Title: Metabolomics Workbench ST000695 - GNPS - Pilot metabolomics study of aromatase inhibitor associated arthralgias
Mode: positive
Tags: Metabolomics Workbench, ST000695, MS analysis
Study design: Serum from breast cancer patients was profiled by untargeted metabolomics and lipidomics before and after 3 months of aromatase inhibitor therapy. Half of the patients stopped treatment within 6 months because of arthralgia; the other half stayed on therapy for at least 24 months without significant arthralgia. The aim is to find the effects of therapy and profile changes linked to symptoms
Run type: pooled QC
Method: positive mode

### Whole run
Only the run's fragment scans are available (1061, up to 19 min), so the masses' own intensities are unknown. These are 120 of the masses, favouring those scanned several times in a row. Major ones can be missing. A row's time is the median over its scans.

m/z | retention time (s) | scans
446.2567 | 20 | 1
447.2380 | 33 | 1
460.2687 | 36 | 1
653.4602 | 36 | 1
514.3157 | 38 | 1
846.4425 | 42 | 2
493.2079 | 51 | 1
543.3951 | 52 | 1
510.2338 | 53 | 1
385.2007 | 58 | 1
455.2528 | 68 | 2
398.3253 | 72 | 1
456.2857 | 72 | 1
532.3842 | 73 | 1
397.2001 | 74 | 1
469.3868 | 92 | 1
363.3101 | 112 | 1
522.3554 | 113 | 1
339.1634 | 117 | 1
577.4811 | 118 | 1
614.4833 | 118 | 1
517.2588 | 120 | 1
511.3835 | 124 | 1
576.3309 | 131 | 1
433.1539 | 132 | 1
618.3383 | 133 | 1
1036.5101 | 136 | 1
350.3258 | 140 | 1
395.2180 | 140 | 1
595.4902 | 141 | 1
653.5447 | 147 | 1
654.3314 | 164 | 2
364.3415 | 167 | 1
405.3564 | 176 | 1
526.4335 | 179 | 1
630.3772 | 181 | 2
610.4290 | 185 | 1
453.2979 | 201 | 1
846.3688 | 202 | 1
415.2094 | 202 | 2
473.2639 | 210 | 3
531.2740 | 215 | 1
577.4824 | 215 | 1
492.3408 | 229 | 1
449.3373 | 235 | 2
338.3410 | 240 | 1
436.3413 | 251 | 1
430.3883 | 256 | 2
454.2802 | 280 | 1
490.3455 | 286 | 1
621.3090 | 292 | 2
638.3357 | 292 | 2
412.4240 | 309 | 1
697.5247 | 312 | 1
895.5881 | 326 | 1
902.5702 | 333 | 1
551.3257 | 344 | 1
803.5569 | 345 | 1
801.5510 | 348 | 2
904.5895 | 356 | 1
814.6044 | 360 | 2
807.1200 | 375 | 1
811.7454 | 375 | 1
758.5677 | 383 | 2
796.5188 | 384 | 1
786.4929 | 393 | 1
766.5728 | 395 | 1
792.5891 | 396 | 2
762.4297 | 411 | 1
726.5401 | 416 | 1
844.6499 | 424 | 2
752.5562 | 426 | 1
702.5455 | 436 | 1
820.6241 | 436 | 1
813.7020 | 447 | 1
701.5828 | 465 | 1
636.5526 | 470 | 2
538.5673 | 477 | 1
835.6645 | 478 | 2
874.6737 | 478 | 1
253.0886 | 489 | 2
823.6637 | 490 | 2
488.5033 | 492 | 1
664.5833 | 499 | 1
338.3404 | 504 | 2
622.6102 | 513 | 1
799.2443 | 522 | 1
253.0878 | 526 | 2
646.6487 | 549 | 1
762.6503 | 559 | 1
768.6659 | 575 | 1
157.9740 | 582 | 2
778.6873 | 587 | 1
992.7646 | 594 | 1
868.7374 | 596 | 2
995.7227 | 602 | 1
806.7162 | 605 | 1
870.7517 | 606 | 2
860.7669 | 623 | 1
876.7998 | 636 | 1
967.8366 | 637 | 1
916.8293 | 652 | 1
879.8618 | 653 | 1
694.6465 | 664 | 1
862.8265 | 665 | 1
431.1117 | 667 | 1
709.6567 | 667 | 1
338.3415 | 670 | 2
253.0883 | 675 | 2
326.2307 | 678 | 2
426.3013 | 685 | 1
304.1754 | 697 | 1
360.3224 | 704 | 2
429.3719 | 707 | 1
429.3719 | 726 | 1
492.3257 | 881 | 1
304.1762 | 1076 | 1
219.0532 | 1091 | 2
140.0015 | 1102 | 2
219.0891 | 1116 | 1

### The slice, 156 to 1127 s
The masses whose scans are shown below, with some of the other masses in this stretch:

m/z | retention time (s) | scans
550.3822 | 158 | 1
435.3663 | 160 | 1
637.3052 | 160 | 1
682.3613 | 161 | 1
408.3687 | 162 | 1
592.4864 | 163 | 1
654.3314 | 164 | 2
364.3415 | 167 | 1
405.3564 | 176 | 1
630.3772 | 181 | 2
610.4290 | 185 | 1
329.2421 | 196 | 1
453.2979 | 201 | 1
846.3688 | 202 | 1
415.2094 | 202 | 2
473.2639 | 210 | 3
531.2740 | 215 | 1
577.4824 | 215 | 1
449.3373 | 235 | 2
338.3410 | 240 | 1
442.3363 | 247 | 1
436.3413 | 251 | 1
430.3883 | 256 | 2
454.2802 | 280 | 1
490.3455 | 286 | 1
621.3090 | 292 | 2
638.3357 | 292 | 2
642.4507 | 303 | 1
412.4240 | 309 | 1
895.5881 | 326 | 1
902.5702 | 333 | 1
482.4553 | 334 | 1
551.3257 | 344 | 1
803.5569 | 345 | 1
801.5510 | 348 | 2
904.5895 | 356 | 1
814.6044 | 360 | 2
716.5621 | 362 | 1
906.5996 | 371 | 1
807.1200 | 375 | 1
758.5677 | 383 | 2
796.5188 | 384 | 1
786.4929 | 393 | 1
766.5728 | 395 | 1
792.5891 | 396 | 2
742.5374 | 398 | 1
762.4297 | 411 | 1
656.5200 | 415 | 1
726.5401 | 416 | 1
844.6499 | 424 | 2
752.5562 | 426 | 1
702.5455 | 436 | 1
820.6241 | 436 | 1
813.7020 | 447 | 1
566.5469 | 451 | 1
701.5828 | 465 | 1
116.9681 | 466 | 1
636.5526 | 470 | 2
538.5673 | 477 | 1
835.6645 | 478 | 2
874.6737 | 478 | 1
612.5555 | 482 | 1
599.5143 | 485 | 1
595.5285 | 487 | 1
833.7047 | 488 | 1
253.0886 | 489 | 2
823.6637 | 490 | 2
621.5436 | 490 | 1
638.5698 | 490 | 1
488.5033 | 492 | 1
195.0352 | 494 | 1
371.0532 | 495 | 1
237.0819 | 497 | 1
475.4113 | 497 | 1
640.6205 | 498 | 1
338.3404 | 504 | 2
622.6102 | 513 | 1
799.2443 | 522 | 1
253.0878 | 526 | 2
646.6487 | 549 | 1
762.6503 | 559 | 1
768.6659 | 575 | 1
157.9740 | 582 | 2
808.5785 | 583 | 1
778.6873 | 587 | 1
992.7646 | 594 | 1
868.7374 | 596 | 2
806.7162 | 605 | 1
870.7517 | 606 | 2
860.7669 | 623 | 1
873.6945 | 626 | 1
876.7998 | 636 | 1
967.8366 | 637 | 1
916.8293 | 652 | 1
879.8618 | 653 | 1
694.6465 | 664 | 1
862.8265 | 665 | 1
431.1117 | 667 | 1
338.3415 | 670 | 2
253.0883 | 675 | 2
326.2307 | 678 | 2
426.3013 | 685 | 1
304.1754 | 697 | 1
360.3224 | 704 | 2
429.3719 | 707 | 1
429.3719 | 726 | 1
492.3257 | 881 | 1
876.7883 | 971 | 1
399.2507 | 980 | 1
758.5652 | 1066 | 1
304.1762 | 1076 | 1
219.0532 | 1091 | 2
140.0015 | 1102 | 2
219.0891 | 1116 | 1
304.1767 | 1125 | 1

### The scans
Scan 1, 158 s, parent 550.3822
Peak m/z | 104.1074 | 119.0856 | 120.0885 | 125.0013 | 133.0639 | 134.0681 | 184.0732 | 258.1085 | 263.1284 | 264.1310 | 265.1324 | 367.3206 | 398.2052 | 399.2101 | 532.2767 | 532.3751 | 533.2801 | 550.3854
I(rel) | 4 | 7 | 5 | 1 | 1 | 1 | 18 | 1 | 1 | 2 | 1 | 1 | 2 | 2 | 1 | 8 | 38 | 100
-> Composition C28H57NO7P+; not identified further.

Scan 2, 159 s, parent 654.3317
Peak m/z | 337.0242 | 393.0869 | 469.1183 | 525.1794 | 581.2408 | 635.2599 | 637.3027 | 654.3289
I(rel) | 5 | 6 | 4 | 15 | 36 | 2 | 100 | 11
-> Tentatively CC(C)(C)c1ccc(OP2(=O)OCC3(CO2)COP(=O)(Oc2ccc(C(C)(C)C)cc2C(C)(C)C)OC3)c(C(C)(C)C)c1 (C33H50O8P2, [M+NH4]+).
Peak formulas, by exact mass:
- 654.3289 precursor
- 637.3027 C33H51O8P2+
- 581.2408 C29H43O8P2+
- 525.1794 C25H35O8P2+
- 393.0869 C15H23O8P2+
Structure candidates for C33H50O8P2 [M+NH4]+, most likely first:
- 0.63 CC(C)(C)c1ccc(OP2(=O)OCC3(CO2)COP(=O)(Oc2ccc(C(C)(C)C)cc2C(C)(C)C)OC3)c(C(C)(C)C)c1
- 0.37 other

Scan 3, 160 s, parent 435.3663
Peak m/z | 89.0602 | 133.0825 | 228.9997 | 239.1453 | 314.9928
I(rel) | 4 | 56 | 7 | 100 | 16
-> Tentative composition C24H51O6+. A better scan would help confirm this.

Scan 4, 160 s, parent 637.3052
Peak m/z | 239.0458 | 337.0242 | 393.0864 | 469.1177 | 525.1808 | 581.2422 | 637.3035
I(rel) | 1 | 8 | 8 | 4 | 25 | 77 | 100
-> Appears at about the same time as scan 2, and together they fit one molecule, C33H50O8P2, as [M+NH4]+ there and [M+H]+ here. So this ion is probably C33H51O8P2+.
Peak formulas, by exact mass:
- 637.3035 precursor
- 581.2422 C29H43O8P2+
- 525.1808 C25H35O8P2+
- 469.1177 C21H27O8P2+
- 393.0864 C15H23O8P2+

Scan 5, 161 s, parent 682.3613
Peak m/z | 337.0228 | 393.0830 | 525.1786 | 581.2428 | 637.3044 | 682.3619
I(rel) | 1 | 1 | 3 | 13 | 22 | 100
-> Formula candidates: C35H56NO10S+, score 0.21. Precursor loses C2H7N to 637.3044.

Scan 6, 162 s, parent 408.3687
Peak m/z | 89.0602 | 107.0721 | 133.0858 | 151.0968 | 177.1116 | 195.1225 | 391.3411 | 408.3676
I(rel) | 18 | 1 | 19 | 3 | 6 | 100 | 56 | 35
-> [M+NH4]+ of C22H46O5; a weak lead is 2-[2-[2-(2-tetradecoxyethoxy)ethoxy]ethoxy]ethanol, CCCCCCCCCCCCCCOCCOCCOCCOCCO or something close to it. Class: Organooxygen compounds.
Peak formulas, by exact mass:
- 408.3676 precursor
- 391.3411 C22H47O5+
- 195.1225 C8H19O5+

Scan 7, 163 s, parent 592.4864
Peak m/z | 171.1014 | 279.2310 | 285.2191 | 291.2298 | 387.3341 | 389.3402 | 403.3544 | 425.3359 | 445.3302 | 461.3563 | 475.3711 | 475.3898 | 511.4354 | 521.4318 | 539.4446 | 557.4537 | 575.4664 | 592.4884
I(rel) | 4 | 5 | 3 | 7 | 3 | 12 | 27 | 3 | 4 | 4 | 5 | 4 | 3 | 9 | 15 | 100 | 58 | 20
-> Ion C36H66NO5+, likely [M+NH4]+ of C36H62O5; structure open.
Peak formulas, by exact mass:
- 592.4884 precursor
- 575.4664 C36H63O5+
- 557.4537 C36H61O4+
- 539.4446 C36H59O3+
- 521.4318 C36H57O2+
- 403.3544 C27H47O2+
- 389.3402 C26H45O2+
- 291.2298 C19H31O2+
- 279.2310 C18H31O2+
- 171.1014 C9H15O3+

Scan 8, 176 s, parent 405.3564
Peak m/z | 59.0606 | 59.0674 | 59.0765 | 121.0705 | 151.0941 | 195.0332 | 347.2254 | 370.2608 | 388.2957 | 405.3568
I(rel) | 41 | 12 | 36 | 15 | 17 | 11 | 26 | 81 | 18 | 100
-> Tentative composition C23H49O5+. Another ion of the same compound would help confirm this.

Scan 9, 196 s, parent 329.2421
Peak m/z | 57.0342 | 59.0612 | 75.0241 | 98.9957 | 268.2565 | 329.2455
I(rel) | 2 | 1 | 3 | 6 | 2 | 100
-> Formula candidates: C17H33N2O4+, score 0.63. The first would be C17H32N2O4 as [M+H]+. Assuming C17H33N2O4+: assigned ions: 59.0612 C2H7N2+, 57.0342 C3H5O+.

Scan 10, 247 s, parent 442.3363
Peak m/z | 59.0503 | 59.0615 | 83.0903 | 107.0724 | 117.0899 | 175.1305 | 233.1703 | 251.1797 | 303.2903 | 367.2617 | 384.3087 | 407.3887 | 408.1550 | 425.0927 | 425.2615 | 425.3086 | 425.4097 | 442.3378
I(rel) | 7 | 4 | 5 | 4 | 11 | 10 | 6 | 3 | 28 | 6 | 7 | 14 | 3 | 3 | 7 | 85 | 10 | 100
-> Precursor loses NH3 to 425.3086. By mass alone: 59.0503 C3H7O+.

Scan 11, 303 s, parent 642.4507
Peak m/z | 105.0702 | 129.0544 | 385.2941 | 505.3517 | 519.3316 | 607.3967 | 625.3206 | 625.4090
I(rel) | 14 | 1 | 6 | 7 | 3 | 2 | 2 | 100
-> Formula candidates: C35H65NO7P+, score 0.10. By mass alone: 105.0702 C8H9+.

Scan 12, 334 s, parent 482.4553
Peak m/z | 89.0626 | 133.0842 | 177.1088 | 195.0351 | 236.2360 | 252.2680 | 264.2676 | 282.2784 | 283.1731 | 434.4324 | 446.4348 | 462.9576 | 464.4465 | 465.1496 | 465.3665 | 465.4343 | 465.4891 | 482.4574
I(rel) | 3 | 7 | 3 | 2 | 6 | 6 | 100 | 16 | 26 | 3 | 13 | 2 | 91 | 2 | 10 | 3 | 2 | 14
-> ceramide; Cer 18:1;O2/12:0; C30H59NO3; [M+H]+.
Peak formulas, by exact mass:
- 482.4574 precursor
- 464.4465 C30H58NO2+
- 446.4348 C30H56NO+
- 282.2784 C18H36NO+
- 264.2676 C18H34N+
- 252.2680 C17H34N+
- 236.2360 C16H30N+

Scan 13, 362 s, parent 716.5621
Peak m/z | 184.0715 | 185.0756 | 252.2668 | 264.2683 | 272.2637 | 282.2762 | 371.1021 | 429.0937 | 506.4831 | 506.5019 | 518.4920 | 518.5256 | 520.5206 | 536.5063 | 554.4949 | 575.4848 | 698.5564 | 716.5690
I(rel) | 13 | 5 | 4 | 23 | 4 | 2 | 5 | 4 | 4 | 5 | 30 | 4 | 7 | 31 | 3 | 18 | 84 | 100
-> Ion C40H78NO9+, likely [M+H]+ of C40H77NO9; structure open.
Peak formulas, by exact mass:
- 716.5690 precursor
- 698.5564 C40H76NO8+
- 575.4848 C33H67O7+
- 536.5063 C34H66NO3+
- 518.5256 C35H68NO+
- 518.4920 C34H64NO2+
- 264.2683 C18H34N+
- 252.2668 C17H34N+

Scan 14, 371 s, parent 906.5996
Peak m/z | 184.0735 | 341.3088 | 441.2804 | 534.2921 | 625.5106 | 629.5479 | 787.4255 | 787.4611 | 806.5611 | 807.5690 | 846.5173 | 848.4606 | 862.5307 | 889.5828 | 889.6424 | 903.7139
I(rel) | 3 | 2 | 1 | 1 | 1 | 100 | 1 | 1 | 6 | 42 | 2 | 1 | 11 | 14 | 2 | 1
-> Composition C47H89NO13P+; not identified further. Class: Glycerophospholipids.
Peak formulas, by exact mass:
- 889.5828 C47H86O13P+
- 629.5479 C41H73O4+

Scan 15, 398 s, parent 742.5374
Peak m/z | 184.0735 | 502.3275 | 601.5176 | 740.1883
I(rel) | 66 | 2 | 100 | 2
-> Composition C41H77NO8P+; not identified further. Class: Glycerophospholipids.
Peak formulas, by exact mass:
- 601.5176 C39H69O4+
- 184.0735 C5H15NO4P+

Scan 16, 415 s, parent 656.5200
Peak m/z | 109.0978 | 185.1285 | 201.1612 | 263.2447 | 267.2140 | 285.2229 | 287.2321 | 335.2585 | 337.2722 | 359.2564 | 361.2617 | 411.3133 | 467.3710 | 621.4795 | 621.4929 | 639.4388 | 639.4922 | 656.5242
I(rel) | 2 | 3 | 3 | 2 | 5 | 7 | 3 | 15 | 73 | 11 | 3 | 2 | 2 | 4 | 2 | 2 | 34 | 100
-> DG 18:2_20:5, C41H66O5, [M+NH4]+; diacylglycerol by its class-specific fragments. Chain lengths come from the fragments; sn-positions and double-bond positions are open.
Peak formulas, by exact mass:
- 656.5242 precursor
- 359.2564 C23H35O3+
- 337.2722 C21H37O3+
- 335.2585 C21H35O3+
- 285.2229 C20H29O+

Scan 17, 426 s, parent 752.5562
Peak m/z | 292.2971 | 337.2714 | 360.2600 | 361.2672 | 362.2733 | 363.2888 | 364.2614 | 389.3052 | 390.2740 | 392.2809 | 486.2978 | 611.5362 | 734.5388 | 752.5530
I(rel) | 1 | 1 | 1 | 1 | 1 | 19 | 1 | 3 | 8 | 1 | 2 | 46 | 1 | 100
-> Ion C43H79NO7P+, likely [M+H]+ of C43H78NO7P; structure open. Class: Glycerophospholipids.
Peak formulas, by exact mass:
- 752.5530 precursor
- 611.5362 C41H71O3+
- 390.2740 C20H41NO4P+
- 389.3052 C25H41O3+
- 363.2888 C23H39O3+

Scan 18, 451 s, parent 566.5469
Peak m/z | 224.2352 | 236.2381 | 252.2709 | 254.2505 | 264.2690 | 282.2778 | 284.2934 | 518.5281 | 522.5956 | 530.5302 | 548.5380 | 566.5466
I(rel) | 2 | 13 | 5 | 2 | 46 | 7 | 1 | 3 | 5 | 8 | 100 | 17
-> Fragments are those of a ceramide. Mass fits Cer 18:1;O2/18:0, C36H71NO3, as [M+H]+.
Peak formulas, by exact mass:
- 566.5466 precursor
- 548.5380 C36H70NO2+
- 530.5302 C36H68NO+
- 282.2778 C18H36NO+
- 264.2690 C18H34N+
- 236.2381 C16H30N+

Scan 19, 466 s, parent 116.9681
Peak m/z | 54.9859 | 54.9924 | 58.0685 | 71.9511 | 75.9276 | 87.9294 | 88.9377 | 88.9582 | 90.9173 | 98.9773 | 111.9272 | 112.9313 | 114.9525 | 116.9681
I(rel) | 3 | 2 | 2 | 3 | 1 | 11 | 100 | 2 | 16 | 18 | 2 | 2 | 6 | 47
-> Likely inorganic or metal-containing ion.

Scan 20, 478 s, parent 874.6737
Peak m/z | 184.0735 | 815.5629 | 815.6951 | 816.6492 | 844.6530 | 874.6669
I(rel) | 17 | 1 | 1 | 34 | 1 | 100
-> Tentative composition C52H93NO7P+.

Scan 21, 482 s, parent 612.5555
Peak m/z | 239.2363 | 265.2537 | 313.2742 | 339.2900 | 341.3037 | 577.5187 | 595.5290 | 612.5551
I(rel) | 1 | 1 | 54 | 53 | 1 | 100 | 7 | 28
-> DG 16:0_18:1, C37H70O5, [M+NH4]+; diacylglycerol by its class-specific fragments. Chain lengths come from the fragments; sn-positions and double-bond positions are open.
Peak formulas, by exact mass:
- 612.5551 precursor
- 595.5290 C37H71O5+
- 577.5187 C37H69O4+
- 339.2900 C21H39O3+
- 313.2742 C19H37O3+

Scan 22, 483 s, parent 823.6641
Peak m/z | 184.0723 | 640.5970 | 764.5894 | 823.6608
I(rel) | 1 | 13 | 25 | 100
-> Ion C46H93N2NaO6P+, likely [M+Na]+ of C46H93N2O6P; structure open.
Peak formulas, by exact mass:
- 823.6608 precursor
- 764.5894 C43H84NNaO6P+

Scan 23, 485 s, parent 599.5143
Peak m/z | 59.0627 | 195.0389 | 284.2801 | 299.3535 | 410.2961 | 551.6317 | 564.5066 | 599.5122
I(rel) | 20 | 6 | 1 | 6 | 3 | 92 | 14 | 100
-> Tentative composition C38H72KO2+. Another ion of the same compound would help confirm this.

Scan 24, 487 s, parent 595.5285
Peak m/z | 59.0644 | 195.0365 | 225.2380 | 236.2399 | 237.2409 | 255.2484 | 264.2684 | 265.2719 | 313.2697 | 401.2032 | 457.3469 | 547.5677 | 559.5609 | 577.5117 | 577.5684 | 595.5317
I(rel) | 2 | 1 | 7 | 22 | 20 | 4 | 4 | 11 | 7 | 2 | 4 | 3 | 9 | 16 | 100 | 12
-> Comes out with scan 21, and the two masses fit one molecule, C37H70O5, as [M+NH4]+ there and [M+H]+ here. The ion is then C37H71O5+.

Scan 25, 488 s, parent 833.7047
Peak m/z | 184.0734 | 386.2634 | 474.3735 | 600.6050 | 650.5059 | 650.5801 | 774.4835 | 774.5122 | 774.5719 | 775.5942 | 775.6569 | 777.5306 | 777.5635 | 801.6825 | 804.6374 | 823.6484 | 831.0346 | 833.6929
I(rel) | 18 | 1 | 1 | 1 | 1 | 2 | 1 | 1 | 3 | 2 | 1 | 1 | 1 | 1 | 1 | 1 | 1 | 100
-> Ion C47H98N2O7P+, likely [M+H]+ of C47H97N2O7P; structure open. A better scan would help confirm this.
Peak formulas, by exact mass:
- 775.6569 C45H92O7P+
- 650.5801 C37H81NO5P+
- 184.0734 C5H15NO4P+

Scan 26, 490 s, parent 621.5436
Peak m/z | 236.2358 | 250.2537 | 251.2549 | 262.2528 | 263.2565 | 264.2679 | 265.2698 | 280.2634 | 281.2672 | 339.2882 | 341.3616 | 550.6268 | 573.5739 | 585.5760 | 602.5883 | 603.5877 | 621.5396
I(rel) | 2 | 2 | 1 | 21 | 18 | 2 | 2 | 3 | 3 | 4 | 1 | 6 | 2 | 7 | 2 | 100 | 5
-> Tentative composition C39H73O5+. Some main peaks are unassigned, so the spectrum may be mixed.

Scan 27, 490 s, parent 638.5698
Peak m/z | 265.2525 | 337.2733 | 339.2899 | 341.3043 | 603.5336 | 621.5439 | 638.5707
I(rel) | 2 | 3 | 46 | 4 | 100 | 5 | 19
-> [M+NH4]+ of DG 18:1_18:1, C39H72O5 (rule-based lipid annotation). Double-bond positions are not determined.
Peak formulas, by exact mass:
- 638.5707 precursor
- 621.5439 C39H73O5+
- 603.5336 C39H71O4+
- 341.3043 C21H41O3+
- 339.2899 C21H39O3+

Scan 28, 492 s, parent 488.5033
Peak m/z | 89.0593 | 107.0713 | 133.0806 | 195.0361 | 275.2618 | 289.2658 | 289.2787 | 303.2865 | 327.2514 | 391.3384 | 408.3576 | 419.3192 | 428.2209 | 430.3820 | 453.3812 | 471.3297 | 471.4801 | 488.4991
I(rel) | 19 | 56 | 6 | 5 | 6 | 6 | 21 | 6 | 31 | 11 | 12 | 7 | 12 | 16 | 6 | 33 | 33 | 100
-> Precursor loses NH3 to 471.4801. By mass alone: 89.0593 C4H9O2+.

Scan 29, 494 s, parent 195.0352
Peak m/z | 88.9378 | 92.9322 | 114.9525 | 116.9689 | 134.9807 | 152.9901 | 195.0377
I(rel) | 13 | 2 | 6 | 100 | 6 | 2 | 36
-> Likely inorganic or metal-containing ion.

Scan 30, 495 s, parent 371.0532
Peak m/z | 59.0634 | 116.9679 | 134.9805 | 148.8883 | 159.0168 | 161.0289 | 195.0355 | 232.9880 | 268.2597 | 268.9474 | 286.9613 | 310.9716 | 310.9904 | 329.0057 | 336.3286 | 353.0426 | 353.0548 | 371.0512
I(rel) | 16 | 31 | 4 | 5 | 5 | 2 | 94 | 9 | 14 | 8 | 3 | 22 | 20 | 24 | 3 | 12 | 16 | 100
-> Likely metal adduct ion. A better scan would help confirm this.

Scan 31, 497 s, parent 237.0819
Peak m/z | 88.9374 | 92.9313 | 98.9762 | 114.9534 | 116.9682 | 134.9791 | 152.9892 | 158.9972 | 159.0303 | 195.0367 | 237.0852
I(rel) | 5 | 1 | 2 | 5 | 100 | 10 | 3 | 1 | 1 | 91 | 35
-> Likely inorganic or metal-containing ion.

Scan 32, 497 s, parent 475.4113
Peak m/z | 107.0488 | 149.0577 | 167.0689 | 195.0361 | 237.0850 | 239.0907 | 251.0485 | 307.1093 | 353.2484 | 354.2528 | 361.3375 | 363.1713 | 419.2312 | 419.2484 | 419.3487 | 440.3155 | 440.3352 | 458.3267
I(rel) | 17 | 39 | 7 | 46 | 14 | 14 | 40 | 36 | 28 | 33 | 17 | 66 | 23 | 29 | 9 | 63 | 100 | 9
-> Composition C31H55O3+; not identified further. A better scan would help confirm this. Some main peaks are unassigned, so the spectrum may be mixed.

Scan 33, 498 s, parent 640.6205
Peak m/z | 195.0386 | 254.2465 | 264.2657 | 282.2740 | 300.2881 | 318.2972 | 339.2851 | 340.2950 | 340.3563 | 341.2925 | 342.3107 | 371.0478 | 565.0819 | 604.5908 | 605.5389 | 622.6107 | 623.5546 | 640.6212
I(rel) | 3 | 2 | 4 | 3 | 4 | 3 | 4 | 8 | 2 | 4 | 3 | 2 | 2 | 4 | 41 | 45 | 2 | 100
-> Tentatively the lipid Cer 40:0;O3 (C40H81NO4, [M+H]+).
Peak formulas, by exact mass:
- 640.6212 precursor
- 622.6107 C40H80NO3+
- 340.3563 C22H46NO+
- 300.2881 C18H38NO2+

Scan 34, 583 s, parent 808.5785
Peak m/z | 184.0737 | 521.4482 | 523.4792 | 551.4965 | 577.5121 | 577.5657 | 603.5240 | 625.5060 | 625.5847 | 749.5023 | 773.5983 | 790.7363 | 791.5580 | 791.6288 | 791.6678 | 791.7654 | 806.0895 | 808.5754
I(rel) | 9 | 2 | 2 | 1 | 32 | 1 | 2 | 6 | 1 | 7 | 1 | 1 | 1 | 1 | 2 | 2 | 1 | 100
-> Tentatively the lipid PC 38:6 (C46H80NO8P, [M+H]+). The selected precursor is its M+2 isotope peak.

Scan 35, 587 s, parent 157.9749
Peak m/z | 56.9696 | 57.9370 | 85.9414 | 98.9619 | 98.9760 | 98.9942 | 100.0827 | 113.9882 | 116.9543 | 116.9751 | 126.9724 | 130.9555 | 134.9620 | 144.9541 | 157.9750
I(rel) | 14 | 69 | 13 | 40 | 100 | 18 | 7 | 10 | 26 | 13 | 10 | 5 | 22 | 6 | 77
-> Likely inorganic or metal-containing ion.

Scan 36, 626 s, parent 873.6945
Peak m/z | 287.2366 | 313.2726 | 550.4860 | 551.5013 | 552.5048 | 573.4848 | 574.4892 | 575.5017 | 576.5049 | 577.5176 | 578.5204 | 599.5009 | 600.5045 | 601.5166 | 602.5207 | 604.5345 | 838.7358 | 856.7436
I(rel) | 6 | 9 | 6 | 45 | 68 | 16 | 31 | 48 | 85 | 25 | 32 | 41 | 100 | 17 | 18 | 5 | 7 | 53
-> Tentative composition C55H94NaO6+. The call may need more than this one scan.
Peak formulas, by exact mass:
- 313.2726 C19H37O3+

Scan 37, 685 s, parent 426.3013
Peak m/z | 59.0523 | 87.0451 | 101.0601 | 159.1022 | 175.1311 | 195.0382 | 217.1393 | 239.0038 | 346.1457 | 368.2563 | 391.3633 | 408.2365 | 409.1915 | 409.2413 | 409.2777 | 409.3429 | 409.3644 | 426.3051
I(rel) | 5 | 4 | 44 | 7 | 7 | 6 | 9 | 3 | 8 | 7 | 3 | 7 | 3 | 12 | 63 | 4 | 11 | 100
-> Formula candidates: C24H44NO3S+, score 0.37. Precursor loses NH3 to 409.2777. By mass alone: 159.1022 C8H15O3+, 87.0451 C4H7O2+.

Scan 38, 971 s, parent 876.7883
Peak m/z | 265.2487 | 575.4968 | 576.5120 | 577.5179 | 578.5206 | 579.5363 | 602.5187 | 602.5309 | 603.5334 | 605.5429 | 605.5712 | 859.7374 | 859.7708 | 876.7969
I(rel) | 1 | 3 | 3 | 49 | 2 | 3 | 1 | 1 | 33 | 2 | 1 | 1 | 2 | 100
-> Tentative composition C55H104NO6+.

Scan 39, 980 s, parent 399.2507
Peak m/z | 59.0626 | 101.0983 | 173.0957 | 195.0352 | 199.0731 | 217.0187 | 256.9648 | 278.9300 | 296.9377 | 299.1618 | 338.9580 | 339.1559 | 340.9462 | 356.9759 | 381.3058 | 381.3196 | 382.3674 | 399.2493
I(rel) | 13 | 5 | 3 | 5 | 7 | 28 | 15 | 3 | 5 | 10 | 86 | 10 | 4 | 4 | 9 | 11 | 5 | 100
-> Tentative composition C18H40O7P+.

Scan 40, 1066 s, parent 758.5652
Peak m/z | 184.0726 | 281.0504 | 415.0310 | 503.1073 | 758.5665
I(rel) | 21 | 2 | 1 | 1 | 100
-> Likely the lipid PC 34:2 (C42H80NO8P, [M+H]+). A better scan would help confirm this.
Peak formulas, by exact mass:
- 758.5665 precursor
- 184.0726 C5H15NO4P+

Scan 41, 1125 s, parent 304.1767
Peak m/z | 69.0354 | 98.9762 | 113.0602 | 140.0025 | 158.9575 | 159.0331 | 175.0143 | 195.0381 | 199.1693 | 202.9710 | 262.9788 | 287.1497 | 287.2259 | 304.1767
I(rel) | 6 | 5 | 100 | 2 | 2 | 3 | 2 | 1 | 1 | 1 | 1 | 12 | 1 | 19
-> Formula candidates: C14H26NO6+, score 0.14. Precursor loses NH3 to 287.1497. By mass alone: 113.0602 C6H9O2+.

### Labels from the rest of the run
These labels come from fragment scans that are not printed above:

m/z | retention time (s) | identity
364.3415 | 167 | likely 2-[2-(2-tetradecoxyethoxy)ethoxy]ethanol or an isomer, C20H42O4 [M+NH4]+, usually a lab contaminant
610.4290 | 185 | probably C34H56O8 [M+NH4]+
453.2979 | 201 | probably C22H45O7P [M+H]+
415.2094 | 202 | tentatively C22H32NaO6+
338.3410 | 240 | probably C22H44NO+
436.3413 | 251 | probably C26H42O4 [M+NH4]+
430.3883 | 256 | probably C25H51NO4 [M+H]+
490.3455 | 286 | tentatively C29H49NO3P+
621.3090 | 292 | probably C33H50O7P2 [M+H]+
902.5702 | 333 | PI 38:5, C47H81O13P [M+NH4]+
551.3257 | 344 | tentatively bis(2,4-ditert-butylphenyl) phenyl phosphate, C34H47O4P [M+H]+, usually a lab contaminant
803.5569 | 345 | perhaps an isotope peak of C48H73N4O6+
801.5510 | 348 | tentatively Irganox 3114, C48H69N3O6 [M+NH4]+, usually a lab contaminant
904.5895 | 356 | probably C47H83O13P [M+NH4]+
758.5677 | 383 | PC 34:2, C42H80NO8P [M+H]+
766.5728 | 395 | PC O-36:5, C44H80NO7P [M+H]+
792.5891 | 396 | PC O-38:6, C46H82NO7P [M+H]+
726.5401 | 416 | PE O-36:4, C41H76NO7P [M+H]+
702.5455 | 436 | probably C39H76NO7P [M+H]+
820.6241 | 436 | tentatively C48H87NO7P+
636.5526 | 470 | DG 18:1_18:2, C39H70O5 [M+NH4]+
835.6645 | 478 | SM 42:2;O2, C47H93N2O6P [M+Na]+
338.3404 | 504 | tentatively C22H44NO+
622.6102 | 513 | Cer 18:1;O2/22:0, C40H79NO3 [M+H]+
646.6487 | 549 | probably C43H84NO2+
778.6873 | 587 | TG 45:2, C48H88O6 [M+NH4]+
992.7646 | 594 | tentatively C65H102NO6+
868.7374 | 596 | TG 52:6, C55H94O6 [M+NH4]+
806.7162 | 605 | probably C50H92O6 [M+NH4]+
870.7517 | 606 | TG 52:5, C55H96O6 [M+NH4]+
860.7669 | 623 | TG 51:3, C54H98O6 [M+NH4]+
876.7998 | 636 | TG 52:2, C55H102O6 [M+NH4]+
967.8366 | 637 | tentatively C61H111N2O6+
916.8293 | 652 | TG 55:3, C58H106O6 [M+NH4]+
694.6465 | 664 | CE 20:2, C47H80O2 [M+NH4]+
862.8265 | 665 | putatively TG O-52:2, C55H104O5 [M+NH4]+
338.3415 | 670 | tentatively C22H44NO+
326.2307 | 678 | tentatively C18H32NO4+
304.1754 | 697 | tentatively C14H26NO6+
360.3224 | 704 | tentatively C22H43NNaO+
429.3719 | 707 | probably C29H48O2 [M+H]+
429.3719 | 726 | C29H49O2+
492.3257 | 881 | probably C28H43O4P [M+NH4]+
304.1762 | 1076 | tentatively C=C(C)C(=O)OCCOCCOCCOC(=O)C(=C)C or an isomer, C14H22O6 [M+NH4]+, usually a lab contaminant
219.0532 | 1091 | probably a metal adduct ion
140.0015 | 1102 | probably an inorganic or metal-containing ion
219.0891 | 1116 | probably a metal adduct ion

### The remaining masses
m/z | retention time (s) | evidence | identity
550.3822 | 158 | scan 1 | probably C28H57NO7P+
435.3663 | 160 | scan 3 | tentatively C24H51O6+
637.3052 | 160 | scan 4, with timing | probably [M+H]+ of the molecule that gives 654.3314 (C33H50O8P2), usually a lab contaminant
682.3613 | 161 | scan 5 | no label
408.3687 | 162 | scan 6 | tentatively 2-[2-[2-(2-tetradecoxyethoxy)ethoxy]ethoxy]ethanol or an isomer, C22H46O5 [M+NH4]+, usually a lab contaminant
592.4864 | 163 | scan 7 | probably C36H62O5 [M+NH4]+
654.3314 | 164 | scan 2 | tentatively CC(C)(C)c1ccc(OP2(=O)OCC3(CO2)COP(=O)(Oc2ccc(C(C)(C)C)cc2C(C)(C)C)OC3)c(C(C)(C)C)c1, C33H50O8P2 [M+NH4]+, usually a lab contaminant
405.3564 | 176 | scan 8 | tentatively C23H49O5+
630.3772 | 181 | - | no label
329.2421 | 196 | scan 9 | no label
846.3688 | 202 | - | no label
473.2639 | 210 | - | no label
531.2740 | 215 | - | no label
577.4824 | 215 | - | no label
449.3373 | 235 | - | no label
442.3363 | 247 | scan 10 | no label
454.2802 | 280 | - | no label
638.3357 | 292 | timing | probably [M+NH4]+ of the molecule that gives 621.3090 (C33H50O7P2)
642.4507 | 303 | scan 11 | no label
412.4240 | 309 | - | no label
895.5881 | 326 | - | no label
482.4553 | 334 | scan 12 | Cer 18:1;O2/12:0, C30H59NO3 [M+H]+
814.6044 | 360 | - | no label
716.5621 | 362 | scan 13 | probably C40H77NO9 [M+H]+
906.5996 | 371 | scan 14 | C47H89NO13P+
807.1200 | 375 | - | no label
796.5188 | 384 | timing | probably [M+K]+ of the molecule that gives 758.5677 (PC 34:2)
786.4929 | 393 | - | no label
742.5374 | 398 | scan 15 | C41H77NO8P+
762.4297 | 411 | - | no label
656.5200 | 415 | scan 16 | DG 18:2_20:5, C41H66O5 [M+NH4]+
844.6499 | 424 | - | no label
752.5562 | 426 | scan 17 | probably C43H78NO7P [M+H]+
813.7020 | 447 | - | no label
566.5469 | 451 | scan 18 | Cer 18:1;O2/18:0, C36H71NO3 [M+H]+
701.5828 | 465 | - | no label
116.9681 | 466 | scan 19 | probably an inorganic or metal-containing ion
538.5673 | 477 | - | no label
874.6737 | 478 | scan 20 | tentatively C52H93NO7P+
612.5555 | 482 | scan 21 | DG 16:0_18:1, C37H70O5 [M+NH4]+
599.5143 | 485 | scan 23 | tentatively C38H72KO2+
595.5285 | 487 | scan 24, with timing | probably [M+H]+ of the molecule that gives 612.5555 (DG 16:0_18:1)
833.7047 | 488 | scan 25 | probably C47H97N2O7P [M+H]+
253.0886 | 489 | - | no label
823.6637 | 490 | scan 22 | probably C46H93N2O6P [M+Na]+
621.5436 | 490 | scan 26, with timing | probably [M+H]+ of the molecule that gives 638.5698 (DG 18:1_18:1)
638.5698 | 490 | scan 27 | DG 18:1_18:1, C39H72O5 [M+NH4]+
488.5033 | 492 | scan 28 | no label
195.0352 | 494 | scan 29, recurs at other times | probably an inorganic or metal-containing ion (perhaps background, or a peak's tail)
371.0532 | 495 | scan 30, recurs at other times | probably a metal adduct ion (perhaps background, or a peak's tail)
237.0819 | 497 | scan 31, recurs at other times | probably an inorganic or metal-containing ion (perhaps background, or a peak's tail)
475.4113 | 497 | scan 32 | probably C31H55O3+ (the spectrum may be mixed)
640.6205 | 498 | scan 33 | tentatively Cer 40:0;O3, C40H81NO4 [M+H]+
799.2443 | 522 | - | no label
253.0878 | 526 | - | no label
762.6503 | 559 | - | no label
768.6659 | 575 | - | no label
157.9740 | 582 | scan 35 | probably an inorganic or metal-containing ion
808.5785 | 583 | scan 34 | perhaps an isotope peak of C46H81NO8P+
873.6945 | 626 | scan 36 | tentatively C55H94NaO6+
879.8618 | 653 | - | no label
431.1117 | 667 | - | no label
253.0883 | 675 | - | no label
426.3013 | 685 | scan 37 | no label
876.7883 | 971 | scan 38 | perhaps an isotope peak of C55H104NO6+
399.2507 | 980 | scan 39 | tentatively C18H40O7P+
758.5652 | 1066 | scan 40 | likely PC 34:2, C42H80NO8P [M+H]+
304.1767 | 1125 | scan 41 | no label

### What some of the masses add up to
- At 164 s, 2 masses probably come from one molecule, tentatively CC(C)(C)c1ccc(OP2(=O)OCC3(CO2)COP(=O)(Oc2ccc(C(C)(C)C)cc2C(C)(C)C)OC3)c(C(C)(C)C)c1 (C33H50O8P2), usually a lab contaminant: 654.3314 [M+NH4]+ and 637.3052 [M+H]+.
- At 292 s, 2 masses probably come from one molecule, C33H50O7P2: 621.3090 [M+H]+ and 638.3357 [M+NH4]+.
- At 383 s, 2 masses probably come from one molecule, PC 34:2 (C42H80NO8P): 758.5677 [M+H]+ and 796.5188 [M+K]+.
- At 482 s, 2 masses probably come from one molecule, DG 16:0_18:1 (C37H70O5): 612.5555 [M+NH4]+ and 595.5285 [M+H]+.
- At 490 s, 2 masses probably come from one molecule, DG 18:1_18:1 (C39H72O5): 638.5698 [M+NH4]+ and 621.5436 [M+H]+.